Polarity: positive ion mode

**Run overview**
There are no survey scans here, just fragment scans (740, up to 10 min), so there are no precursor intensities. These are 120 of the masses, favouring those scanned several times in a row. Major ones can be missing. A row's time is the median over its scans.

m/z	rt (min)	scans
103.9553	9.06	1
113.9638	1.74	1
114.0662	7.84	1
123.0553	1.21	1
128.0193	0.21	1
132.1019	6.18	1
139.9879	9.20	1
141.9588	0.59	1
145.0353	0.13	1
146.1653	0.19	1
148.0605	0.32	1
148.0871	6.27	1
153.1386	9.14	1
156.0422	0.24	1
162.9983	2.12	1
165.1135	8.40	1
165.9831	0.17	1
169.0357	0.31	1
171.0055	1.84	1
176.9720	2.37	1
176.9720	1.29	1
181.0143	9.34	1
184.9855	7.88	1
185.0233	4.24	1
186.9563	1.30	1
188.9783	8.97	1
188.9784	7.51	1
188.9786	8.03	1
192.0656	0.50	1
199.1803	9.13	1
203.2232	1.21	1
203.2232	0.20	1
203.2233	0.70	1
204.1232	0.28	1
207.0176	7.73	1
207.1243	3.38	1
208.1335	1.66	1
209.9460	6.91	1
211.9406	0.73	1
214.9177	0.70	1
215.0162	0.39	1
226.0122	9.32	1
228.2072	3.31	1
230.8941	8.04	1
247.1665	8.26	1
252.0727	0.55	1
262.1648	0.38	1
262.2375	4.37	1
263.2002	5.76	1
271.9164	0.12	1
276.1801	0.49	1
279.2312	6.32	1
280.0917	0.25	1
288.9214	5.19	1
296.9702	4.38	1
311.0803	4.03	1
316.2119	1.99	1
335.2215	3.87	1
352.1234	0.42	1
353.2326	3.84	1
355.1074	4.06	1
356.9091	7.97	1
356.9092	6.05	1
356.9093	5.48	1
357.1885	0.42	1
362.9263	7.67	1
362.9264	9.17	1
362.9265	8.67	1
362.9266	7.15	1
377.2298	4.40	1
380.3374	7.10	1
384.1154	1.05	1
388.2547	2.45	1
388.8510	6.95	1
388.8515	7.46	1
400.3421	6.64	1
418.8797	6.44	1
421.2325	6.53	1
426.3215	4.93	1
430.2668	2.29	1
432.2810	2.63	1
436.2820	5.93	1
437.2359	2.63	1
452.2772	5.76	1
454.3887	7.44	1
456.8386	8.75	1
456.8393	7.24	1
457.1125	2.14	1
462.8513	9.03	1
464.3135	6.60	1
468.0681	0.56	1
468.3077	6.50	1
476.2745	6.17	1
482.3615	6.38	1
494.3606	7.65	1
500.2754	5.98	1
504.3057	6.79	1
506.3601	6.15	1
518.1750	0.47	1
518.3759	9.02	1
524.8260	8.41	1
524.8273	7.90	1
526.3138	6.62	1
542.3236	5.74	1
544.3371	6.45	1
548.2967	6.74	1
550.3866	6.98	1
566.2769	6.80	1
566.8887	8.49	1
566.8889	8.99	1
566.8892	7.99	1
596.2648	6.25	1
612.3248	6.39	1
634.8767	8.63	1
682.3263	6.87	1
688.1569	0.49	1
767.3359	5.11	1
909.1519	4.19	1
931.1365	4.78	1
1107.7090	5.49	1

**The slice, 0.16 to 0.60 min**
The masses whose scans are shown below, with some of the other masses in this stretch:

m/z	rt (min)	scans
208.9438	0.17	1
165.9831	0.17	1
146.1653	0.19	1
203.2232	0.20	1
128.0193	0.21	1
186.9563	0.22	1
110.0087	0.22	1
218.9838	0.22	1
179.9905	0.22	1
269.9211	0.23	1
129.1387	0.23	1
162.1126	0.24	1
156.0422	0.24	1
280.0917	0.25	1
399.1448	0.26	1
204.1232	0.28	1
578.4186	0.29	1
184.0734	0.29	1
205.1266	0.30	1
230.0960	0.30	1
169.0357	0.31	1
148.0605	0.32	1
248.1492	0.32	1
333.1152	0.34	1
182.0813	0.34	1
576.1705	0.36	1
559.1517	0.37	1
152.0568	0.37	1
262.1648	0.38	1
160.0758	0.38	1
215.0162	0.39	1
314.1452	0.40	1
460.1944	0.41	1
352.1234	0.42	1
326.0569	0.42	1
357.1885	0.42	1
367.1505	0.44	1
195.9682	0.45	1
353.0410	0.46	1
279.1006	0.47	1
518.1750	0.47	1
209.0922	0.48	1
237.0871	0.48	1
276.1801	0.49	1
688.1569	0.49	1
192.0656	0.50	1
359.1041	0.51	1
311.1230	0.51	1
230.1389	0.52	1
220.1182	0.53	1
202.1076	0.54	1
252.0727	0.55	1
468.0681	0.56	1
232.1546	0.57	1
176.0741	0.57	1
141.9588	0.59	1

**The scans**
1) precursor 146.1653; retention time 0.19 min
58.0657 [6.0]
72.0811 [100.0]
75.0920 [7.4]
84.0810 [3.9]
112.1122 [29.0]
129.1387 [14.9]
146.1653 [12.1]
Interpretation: [M+H]+, C7H19N3, C(CCN)CNCCCN, spermidine [level 2].
Assigned peaks:
- 58.0657 C3H8N+ (C4H12N2 lost)
- 72.0811 C4H10N+ (*CCCCN)
- 75.0920 C3H11N2+ (C4H9N lost)
- 129.1387 C7H17N2+ (NH3 lost)
- 146.1653 precursor

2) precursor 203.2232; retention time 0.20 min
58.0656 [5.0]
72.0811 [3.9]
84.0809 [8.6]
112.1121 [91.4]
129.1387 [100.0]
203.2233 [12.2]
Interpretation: Neutral formula C10H26N4 ([M+H]+); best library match Spermine, SMILES NCCCNCCCCNCCCN. Class: Organic nitrogen compounds > Organonitrogen compounds.
Assigned peaks:
- 58.0656 C3H8N+
- 72.0811 C4H10N+
- 84.0809 C5H10N+
- 129.1387 C7H17N2+ (*CCCCNCCCN)
- 203.2233 precursor

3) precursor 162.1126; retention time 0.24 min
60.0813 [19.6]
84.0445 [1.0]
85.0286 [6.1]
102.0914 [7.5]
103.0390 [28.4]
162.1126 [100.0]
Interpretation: Composition C7H16NO3+; not identified further. Confidence 1.00.
Assigned peaks:
- 60.0813 C3H10N+
- 85.0286 C4H5O2+
- 102.0914 C5H12NO+ (C2H4O2 lost)
- 103.0390 C4H7O3+ (C3H9N lost)
- 162.1126 precursor

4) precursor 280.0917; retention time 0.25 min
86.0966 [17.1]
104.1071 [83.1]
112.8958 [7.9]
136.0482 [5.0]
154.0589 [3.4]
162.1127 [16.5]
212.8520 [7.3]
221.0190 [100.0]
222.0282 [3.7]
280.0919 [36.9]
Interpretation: [M+Na]+ of C8H20NO6P: Glycero-3-phosphocholine, C[N+](C)(C)CCOP(=O)([O-])OCC(O)CO. Confidence 0.95.
Candidates for C8H20NO6P [M+Na]+, with the chance of each:
- Glycero-3-phosphocholine, C[N+](C)(C)CCOP(=O)([O-])OCC(O)CO: 0.95
- something else: 0.05
Assigned peaks:
- 86.0966 C5H12N+
- 104.1071 C5H14NO+ choline
- 162.1127 C7H16NO3+
- 221.0190 C5H11NaO6P+ (*CCOP(=O)([O-])OCC(O)CO)
- 280.0919 precursor

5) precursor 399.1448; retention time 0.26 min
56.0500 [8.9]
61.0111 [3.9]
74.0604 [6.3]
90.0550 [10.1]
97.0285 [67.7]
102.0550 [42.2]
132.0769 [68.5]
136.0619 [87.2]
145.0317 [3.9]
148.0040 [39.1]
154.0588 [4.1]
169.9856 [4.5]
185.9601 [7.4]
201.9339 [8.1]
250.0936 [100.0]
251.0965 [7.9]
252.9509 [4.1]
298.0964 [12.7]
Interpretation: C15H22N6O5S, [M+H]+: S-adenosyl-L-methionine or an isomer (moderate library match). C[S+](CCC(N)C(=O)[O-])CC1OC(n2cnc3c(N)ncnc32)C(O)C1O. (Nucleosides, nucleotides, and analogues > 5-deoxyribonucleosides).
Assigned peaks:
- 56.0500 C3H6N+
- 61.0111 C2H5S+
- 74.0604 C3H8NO+
- 97.0285 C5H5O2+
- 102.0550 C4H8NO2+
- 136.0619 C5H6N5+
- 145.0317 C6H9O2S+
- 250.0936 C10H12N5O3+
- 298.0964 C11H16N5O3S+

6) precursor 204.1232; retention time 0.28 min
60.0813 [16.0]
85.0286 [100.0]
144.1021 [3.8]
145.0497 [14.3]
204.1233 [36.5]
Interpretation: Composition C9H18NO4+; not identified further. Confidence 1.00. Class: Carboxylic acids and derivatives.
Assigned peaks:
- 60.0813 C3H10N+
- 85.0286 C4H5O2+
- 145.0497 C6H9O4+ (C3H9N lost)
- 204.1233 precursor

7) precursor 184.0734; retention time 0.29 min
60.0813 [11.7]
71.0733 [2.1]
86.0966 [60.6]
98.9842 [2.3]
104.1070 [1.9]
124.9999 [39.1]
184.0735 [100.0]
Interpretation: [M]+ of Phosphocholine (C5H15NO4P); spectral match. C[N+](C)(C)CCOP(=O)(O)O.
Assigned peaks:
- 60.0813 C3H10N+ protonated trimethylamine
- 86.0966 C5H12N+ (H3PO4 lost)
- 98.9842 H4O4P+ (C5H11N lost)
- 104.1070 C5H14NO+ choline
- 124.9999 C2H6O4P+ (C3H9N lost)
- 184.0735 precursor

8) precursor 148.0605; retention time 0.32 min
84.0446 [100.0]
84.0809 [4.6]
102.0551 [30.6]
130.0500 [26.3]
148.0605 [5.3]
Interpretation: Level 2: glutamic acid | C5H9NO4 | [M+H]+ | NC(CCC(=O)O)C(=O)O.
Assigned peaks:
- 84.0446 C4H6NO+ (CH2O2 + H2O lost)
- 102.0551 C4H8NO2+ (CH2O2 lost)
- 130.0500 C5H8NO3+ (H2O lost)
- 148.0605 precursor

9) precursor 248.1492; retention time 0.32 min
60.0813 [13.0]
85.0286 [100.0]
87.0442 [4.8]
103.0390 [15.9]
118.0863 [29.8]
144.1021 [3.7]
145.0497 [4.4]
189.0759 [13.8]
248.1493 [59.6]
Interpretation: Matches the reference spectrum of CAR 4:0;O: C11H21NO5, ion [M+H]+. Compound class: acylcarnitine.
Assigned peaks:
- 60.0813 C3H10N+
- 85.0286 C4H5O2+
- 103.0390 C4H7O3+
- 144.1021 C7H14NO2+
- 189.0759 C8H13O5+ (C3H9N lost)
- 248.1493 precursor

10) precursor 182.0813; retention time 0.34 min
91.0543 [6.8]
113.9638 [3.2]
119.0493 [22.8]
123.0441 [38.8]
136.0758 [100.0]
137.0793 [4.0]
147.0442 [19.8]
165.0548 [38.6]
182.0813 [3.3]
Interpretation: Tyrosine, C9H11NO3, [M+H]+, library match (level 2). SMILES NC(Cc1ccc(O)cc1)C(=O)O.
Assigned peaks:
- 91.0543 C7H7+ (C2H5NO3 lost)
- 119.0493 C8H7O+ (CH5NO2 lost)
- 123.0441 C7H7O2+ (C2H5NO lost)
- 136.0758 C8H10NO+ (CH2O2 lost)
- 147.0442 C9H7O2+ (H2O + NH3 lost)
- 165.0548 C9H9O3+ (NH3 lost)
- 182.0813 precursor

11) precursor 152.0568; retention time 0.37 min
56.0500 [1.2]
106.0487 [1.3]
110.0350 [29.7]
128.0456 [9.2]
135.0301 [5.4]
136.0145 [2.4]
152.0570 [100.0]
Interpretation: Composition C5H6N5O+; not identified further. Confidence 1.00. Class: Imidazopyrimidines.
Assigned peaks:
- 56.0500 C3H6N+ (C2N4O lost)
- 110.0350 C4H4N3O+ (CH2N2 lost)
- 135.0301 C5H3N4O+ (NH3 lost)
- 152.0570 precursor

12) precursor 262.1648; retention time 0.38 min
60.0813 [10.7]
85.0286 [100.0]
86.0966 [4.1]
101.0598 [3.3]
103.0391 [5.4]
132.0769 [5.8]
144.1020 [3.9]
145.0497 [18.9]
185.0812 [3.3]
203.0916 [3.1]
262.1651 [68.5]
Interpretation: acylcarnitine; CAR 5:0;O; C12H23NO5; [M+H]+. Only the carbons, unsaturation and extra oxygens of the chain are known.
Assigned peaks:
- 60.0813 C3H10N+
- 85.0286 C4H5O2+
- 86.0966 C5H12N+
- 103.0391 C4H7O3+
- 145.0497 C6H9O4+
- 262.1651 precursor

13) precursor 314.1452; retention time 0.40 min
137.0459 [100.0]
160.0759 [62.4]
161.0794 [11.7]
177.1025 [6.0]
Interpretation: Low-mass fragments fit 137.0459 C5H5N4O+. Formula candidates: C12H20N5O5+, score 0.09. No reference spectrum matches.

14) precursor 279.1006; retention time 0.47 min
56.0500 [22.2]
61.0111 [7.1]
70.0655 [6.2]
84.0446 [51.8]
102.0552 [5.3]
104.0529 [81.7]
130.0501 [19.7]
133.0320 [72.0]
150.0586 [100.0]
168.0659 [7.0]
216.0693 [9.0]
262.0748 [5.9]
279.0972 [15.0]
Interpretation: gamma-Glutamylmethionine, C10H18N2O5S, [M+H]+, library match (level 2). SMILES CSCCC(NC(=O)CCC(N)C(=O)O)C(=O)O.
Assigned peaks:
- 56.0500 C3H6N+
- 61.0111 C2H5S+
- 84.0446 C4H6NO+
- 102.0552 C4H8NO2+ (*CCC(N)C(=O)O)
- 104.0529 C4H10NS+
- 130.0501 C5H8NO3+ (*C(=O)CCC(N)C(=O)O)
- 133.0320 C5H9O2S+ (*C(CCSC)C(=O)O)
- 150.0586 C5H12NO2S+ (*NC(CCSC)C(=O)O)
- 168.0659 C8H10NO3+
- 216.0693 C9H14NO3S+ (CH5NO2 lost)
- 262.0748 C10H16NO5S+ (NH3 lost)

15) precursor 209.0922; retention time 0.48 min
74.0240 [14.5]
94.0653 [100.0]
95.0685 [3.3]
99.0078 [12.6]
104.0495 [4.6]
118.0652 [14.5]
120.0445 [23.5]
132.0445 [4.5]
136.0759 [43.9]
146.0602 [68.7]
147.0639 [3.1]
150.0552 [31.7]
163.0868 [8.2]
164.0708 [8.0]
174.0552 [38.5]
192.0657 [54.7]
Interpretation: Kynurenine, C10H12N2O3, [M+H]+, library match (level 2). SMILES Nc1ccccc1C(=O)CC(N)C(=O)O. (Organic oxygen compounds / Organooxygen compounds).
Assigned peaks:
- 74.0240 C2H4NO2+
- 94.0653 C6H8N+ (*c1ccccc1N)
- 99.0078 C4H3O3+
- 104.0495 C7H6N+
- 118.0652 C8H8N+ (C2H5NO3 lost)
- 120.0445 C7H6NO+ (*C(=O)c1ccccc1N)
- 132.0445 C8H6NO+ (C2H7NO2 lost)
- 136.0759 C8H10NO+ (*CC(=O)c1ccccc1N)
- 146.0602 C9H8NO+ (CH5NO2 lost)
- 150.0552 C8H8NO2+ (C2H5NO lost)
- 163.0868 C9H11N2O+ (CH2O2 lost)
- 164.0708 C9H10NO2+ (CH3NO lost)
- 174.0552 C10H8NO2+ (H2O + NH3 lost)
- 192.0657 C10H10NO3+ (NH3 lost)

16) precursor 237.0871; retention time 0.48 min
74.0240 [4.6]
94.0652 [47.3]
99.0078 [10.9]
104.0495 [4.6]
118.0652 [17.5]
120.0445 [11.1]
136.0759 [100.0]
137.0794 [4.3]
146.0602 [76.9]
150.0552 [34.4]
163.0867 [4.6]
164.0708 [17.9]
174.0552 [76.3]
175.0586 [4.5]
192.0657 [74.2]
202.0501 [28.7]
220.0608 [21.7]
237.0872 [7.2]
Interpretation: [M+H]+, C11H12N2O4, NC(CC(=O)c1ccccc1NC=O)C(=O)O, Formylkynurenine [level 2].
Assigned peaks:
- 74.0240 C2H4NO2+
- 94.0652 C6H8N+
- 99.0078 C4H3O3+
- 104.0495 C7H6N+
- 118.0652 C8H8N+
- 120.0445 C7H6NO+ (*c1ccccc1NC=O)
- 136.0759 C8H10NO+
- 146.0602 C9H8NO+ (C2H5NO3 lost)
- 150.0552 C8H8NO2+ (*C(=O)c1ccccc1NC=O)
- 163.0867 C9H11N2O+ (C2H2O3 lost)
- 164.0708 C9H10NO2+ (*CC(=O)c1ccccc1NC=O)
- 174.0552 C10H8NO2+ (CH5NO2 lost)
- 192.0657 C10H10NO3+ (CH3NO lost)
- 202.0501 C11H8NO3+ (H2O + NH3 lost)
- 220.0608 C11H10NO4+ (NH3 lost)
- 237.0872 precursor

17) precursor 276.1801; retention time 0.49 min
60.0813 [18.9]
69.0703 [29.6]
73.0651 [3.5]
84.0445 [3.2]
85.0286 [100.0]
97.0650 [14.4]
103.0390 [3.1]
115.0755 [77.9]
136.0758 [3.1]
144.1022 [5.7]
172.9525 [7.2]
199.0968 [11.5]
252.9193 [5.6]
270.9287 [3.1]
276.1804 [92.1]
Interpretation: [M+H]+ of CAR 6:0;O, C13H25NO5 (rule-based lipid annotation).
Assigned peaks:
- 60.0813 C3H10N+
- 69.0703 C5H9+
- 85.0286 C4H5O2+
- 97.0650 C6H9O+
- 115.0755 C6H11O2+
- 144.1022 C7H14NO2+
- 199.0968 C10H15O4+
- 276.1804 precursor

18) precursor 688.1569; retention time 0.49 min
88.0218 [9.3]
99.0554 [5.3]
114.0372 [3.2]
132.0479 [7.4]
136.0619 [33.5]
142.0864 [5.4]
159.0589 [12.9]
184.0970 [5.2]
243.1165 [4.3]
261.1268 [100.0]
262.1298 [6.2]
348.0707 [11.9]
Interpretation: [M+H]+ of C21H35N7O13P2S: 3'-Dephosphocoenzyme A, CC(C)(COP(=O)(O)OP(=O)(O)OCC1OC(n2cnc3c(N)ncnc32)C(O)C1O)C(O)C(=O)NCCC(=O)NCCS. Confidence 0.99. Class: Purine nucleotides.
Candidates for C21H35N7O13P2S [M+H]+, with the chance of each:
- 3'-Dephosphocoenzyme A, CC(C)(COP(=O)(O)OP(=O)(O)OCC1OC(n2cnc3c(N)ncnc32)C(O)C1O)C(O)C(=O)NCCC(=O)NCCS: 0.99
- something else: 0.01
Assigned peaks:
- 88.0218 C3H6NS+
- 99.0554 C4H7N2O+
- 132.0479 C5H10NOS+ (*CCC(=O)NCCS)
- 136.0619 C5H6N5+ protonated adenine
- 142.0864 C7H12NO2+
- 159.0589 C6H11N2OS+

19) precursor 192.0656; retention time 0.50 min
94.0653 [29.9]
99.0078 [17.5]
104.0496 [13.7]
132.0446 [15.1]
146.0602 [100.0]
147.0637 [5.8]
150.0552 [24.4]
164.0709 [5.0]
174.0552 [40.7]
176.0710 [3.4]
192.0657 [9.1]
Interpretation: Elutes with scan 15, and together they fit one molecule, C10H12N2O3, as [M+H]+ there and [M+H-NH3]+ here. The ion is then C10H10NO3+.
Assigned peaks:
- 94.0653 C6H8N+ (C4H2O3 lost)
- 99.0078 C4H3O3+ (C6H7N lost)
- 104.0496 C7H6N+ (C3H4O3 lost)
- 132.0446 C8H6NO+ (C2H4O2 lost)
- 146.0602 C9H8NO+ (CH2O2 lost)
- 150.0552 C8H8NO2+ (C2H2O lost)
- 164.0709 C9H10NO2+ (CO lost)
- 174.0552 C10H8NO2+ (H2O lost)
- 192.0657 precursor

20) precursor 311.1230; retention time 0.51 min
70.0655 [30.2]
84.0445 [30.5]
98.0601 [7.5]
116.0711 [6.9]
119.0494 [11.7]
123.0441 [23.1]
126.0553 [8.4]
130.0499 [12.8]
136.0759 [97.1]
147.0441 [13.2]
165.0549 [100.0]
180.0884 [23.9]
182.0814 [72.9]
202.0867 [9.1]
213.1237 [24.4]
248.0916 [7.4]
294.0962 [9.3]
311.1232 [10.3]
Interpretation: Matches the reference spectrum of Glutamyltyrosine. Formula C14H18N2O6, ion [M+H]+, structure NC(CCC(O)=NC(Cc1ccc(O)cc1)C(=O)O)C(=O)O. (Organic acids and derivatives > Carboxylic acids and derivatives).
Assigned peaks:
- 84.0445 C4H6NO+
- 119.0494 C8H7O+
- 123.0441 C7H7O2+
- 130.0499 C5H8NO3+
- 136.0759 C8H10NO+ tyrosine immonium
- 147.0441 C9H7O2+
- 165.0549 C9H9O3+ (*C(Cc1ccc(O)cc1)C(=O)O)
- 182.0814 C9H12NO3+
- 202.0867 C12H12NO2+
- 248.0916 C13H14NO4+ (CH5NO2 lost)
- 294.0962 C14H16NO6+ (NH3 lost)
- 311.1232 precursor

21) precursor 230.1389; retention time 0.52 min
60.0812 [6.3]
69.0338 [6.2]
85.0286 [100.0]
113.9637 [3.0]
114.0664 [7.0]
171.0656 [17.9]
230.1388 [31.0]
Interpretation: Level 3: CAR 4:1 | C11H19NO4 | [M+H]+.
Assigned peaks:
- 60.0812 C3H10N+
- 69.0338 C4H5O+
- 85.0286 C4H5O2+
- 171.0656 C8H11O4+ (C3H9N lost)
- 230.1388 precursor

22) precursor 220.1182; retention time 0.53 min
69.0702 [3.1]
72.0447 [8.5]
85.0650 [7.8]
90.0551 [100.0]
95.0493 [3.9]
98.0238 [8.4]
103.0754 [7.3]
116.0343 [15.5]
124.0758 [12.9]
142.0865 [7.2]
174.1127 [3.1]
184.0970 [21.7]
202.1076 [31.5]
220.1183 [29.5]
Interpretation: pantothenic acid, C9H17NO5, [M+H]+, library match (level 2). SMILES C(CNC(=O)C(O)C(C)(C)CO)C(=O)O. Belongs to Organic oxygen compounds / Organooxygen compounds.
Assigned peaks:
- 69.0702 C5H9+
- 72.0447 C3H6NO+
- 85.0650 C5H9O+
- 90.0551 C3H8NO2+
- 95.0493 C6H7O+
- 98.0238 C4H4NO2+
- 103.0754 C5H11O2+ (*C(O)C(C)(C)CO)
- 116.0343 C4H6NO3+ (*C(=O)NCCC(=O)O)
- 124.0758 C7H10NO+
- 142.0865 C7H12NO2+ (C2H6O3 lost)
- 174.1127 C8H16NO3+ (CH2O2 lost)
- 184.0970 C9H14NO3+ (2 H2O lost)
- 202.1076 C9H16NO4+ (H2O lost)
- 220.1183 precursor

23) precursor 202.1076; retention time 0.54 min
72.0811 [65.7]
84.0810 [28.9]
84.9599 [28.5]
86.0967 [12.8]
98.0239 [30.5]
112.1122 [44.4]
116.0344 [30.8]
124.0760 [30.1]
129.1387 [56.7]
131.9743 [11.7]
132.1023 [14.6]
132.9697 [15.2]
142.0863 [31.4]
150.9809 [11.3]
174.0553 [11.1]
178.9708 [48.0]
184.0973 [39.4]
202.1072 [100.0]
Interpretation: Composition C9H16NO4+; not identified further. Confidence 0.98.
Candidates for C9H17NO5 [M+H-H2O]+, with the chance of each:
- pantothenic acid, CC(C)(CO)C(O)C(=O)NCCC(=O)O: 0.22
- something else: 0.78
Assigned peaks:
- 72.0811 C4H10N+
- 84.0810 C5H10N+
- 86.0967 C5H12N+
- 98.0239 C4H4NO2+
- 112.1122 C7H14N+ (C2H2O4 lost)
- 116.0344 C4H6NO3+ (C5H10O lost)
- 124.0760 C7H10NO+ (C2H6O3 lost)
- 132.1023 C6H14NO2+ (C3H2O2 lost)
- 142.0863 C7H12NO2+ (C2H4O2 lost)
- 184.0973 C9H14NO3+ (H2O lost)
- 202.1072 precursor

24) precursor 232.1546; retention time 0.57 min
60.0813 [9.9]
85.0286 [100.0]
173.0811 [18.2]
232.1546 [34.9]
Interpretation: [M+H]+ of CAR 4:0, C11H21NO4 (rule-based lipid annotation).
Assigned peaks:
- 60.0813 C3H10N+
- 85.0286 C4H5O2+
- 173.0811 C8H13O4+ (C3H9N lost)
- 232.1546 precursor

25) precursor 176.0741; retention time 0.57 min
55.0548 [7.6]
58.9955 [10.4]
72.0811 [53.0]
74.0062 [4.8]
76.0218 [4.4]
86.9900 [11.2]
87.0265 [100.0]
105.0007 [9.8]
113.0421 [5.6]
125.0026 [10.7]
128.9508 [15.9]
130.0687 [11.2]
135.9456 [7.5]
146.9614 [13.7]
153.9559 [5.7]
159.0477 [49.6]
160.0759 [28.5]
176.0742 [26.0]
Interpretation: Ion C7H14NO2S+, likely [M+H]+ of C7H13NO2S; structure open. Confidence 0.90.
Candidates for C7H13NO2S [M+H]+, with the chance of each:
- 5,6-dimethylthiomorpholine-3-carboxylic acid, CC1NC(C(=O)O)CSC1C: 0.30
- 2-propan-2-yl-1,3-thiazolidine-4-carboxylic acid, CC(C)C1NC(C(=O)O)CS1: 0.11
- 2-propyl-1,3-thiazolidine-4-carboxylic acid, CCCC1NC(C(=O)O)CS1: 0.09
- something else: 0.50
Assigned peaks:
- 55.0548 C4H7+
- 58.9955 C2H3S+
- 72.0811 C4H10N+
- 74.0062 C2H4NS+
- 76.0218 C2H6NS+
- 86.9900 C3H3OS+ (C4H11NO lost)
- 87.0265 C4H7S+ (C3H7NO2 lost)
- 105.0007 C3H5O2S+ (C4H9N lost)
- 113.0421 C6H9S+ (CH5NO2 lost)
- 130.0687 C6H12NS+ (CH2O2 lost)
- 159.0477 C7H11O2S+ (NH3 lost)
- 176.0742 precursor

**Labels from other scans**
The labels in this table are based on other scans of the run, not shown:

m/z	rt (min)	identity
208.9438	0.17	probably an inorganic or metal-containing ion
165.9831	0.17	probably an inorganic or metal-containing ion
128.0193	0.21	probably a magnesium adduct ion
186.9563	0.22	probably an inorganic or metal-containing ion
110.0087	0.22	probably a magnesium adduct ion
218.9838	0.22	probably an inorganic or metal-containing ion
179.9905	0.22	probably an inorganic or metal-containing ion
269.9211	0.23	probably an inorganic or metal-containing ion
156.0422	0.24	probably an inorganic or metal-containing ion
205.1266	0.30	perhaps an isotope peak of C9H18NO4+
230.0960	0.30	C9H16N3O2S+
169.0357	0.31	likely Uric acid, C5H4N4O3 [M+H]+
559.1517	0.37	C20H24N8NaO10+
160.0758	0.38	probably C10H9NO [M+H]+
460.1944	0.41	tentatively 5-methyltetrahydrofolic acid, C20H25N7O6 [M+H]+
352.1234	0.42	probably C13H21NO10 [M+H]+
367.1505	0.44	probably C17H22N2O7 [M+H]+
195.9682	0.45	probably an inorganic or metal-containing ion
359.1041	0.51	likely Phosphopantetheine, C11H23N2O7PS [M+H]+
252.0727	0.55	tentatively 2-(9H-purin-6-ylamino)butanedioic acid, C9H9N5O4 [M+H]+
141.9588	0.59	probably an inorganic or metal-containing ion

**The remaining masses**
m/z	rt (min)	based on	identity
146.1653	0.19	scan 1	putatively spermidine, C7H19N3 [M+H]+
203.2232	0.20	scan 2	putatively Spermine, C10H26N4 [M+H]+
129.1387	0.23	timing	probably [M+H-NH3]+ of the molecule that gives 146.1653 (putatively spermidine)
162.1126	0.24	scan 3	C7H16NO3+
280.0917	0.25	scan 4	Glycero-3-phosphocholine, C8H20NO6P [M+Na]+
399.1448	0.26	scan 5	tentatively S-adenosyl-L-methionine or an isomer, C15H22N6O5S [M+H]+
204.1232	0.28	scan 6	C9H18NO4+
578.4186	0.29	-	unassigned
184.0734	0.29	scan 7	putatively Phosphocholine, C5H15NO4P [M]+
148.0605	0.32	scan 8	putatively glutamic acid, C5H9NO4 [M+H]+
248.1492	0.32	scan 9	putatively CAR 4:0;O, C11H21NO5 [M+H]+
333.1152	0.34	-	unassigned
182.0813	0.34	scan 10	putatively Tyrosine, C9H11NO3 [M+H]+
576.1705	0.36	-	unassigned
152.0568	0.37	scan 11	C5H6N5O+
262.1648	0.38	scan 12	CAR 5:0;O, C12H23NO5 [M+H]+
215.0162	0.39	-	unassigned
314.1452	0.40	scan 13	unassigned
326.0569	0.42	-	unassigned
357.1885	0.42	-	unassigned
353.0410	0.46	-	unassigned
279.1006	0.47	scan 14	putatively gamma-Glutamylmethionine, C10H18N2O5S [M+H]+
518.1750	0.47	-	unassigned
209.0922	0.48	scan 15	putatively Kynurenine, C10H12N2O3 [M+H]+
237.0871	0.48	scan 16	putatively Formylkynurenine, C11H12N2O4 [M+H]+
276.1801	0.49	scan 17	CAR 6:0;O, C13H25NO5 [M+H]+
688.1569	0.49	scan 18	3'-Dephosphocoenzyme A, C21H35N7O13P2S [M+H]+
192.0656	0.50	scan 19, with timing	probably [M+H-NH3]+ of the molecule that gives 209.0922 (putatively Kynurenine)
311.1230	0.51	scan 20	putatively Glutamyltyrosine, C14H18N2O6 [M+H]+
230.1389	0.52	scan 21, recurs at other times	CAR 4:1, C11H19NO4 [M+H]+ (perhaps background, or a peak's tail)
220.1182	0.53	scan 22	putatively pantothenic acid, C9H17NO5 [M+H]+
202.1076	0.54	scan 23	C9H16NO4+
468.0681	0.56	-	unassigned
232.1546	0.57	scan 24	CAR 4:0, C11H21NO4 [M+H]+
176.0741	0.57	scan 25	probably C7H13NO2S [M+H]+

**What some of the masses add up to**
- At 0.19 min, 2 masses probably come from one molecule, putatively spermidine (C7H19N3): 146.1653 [M+H]+ and 129.1387 [M+H-NH3]+.
- At 0.48 min, 2 masses probably come from one molecule, putatively Kynurenine (C10H12N2O3): 209.0922 [M+H]+ and 192.0656 [M+H-NH3]+.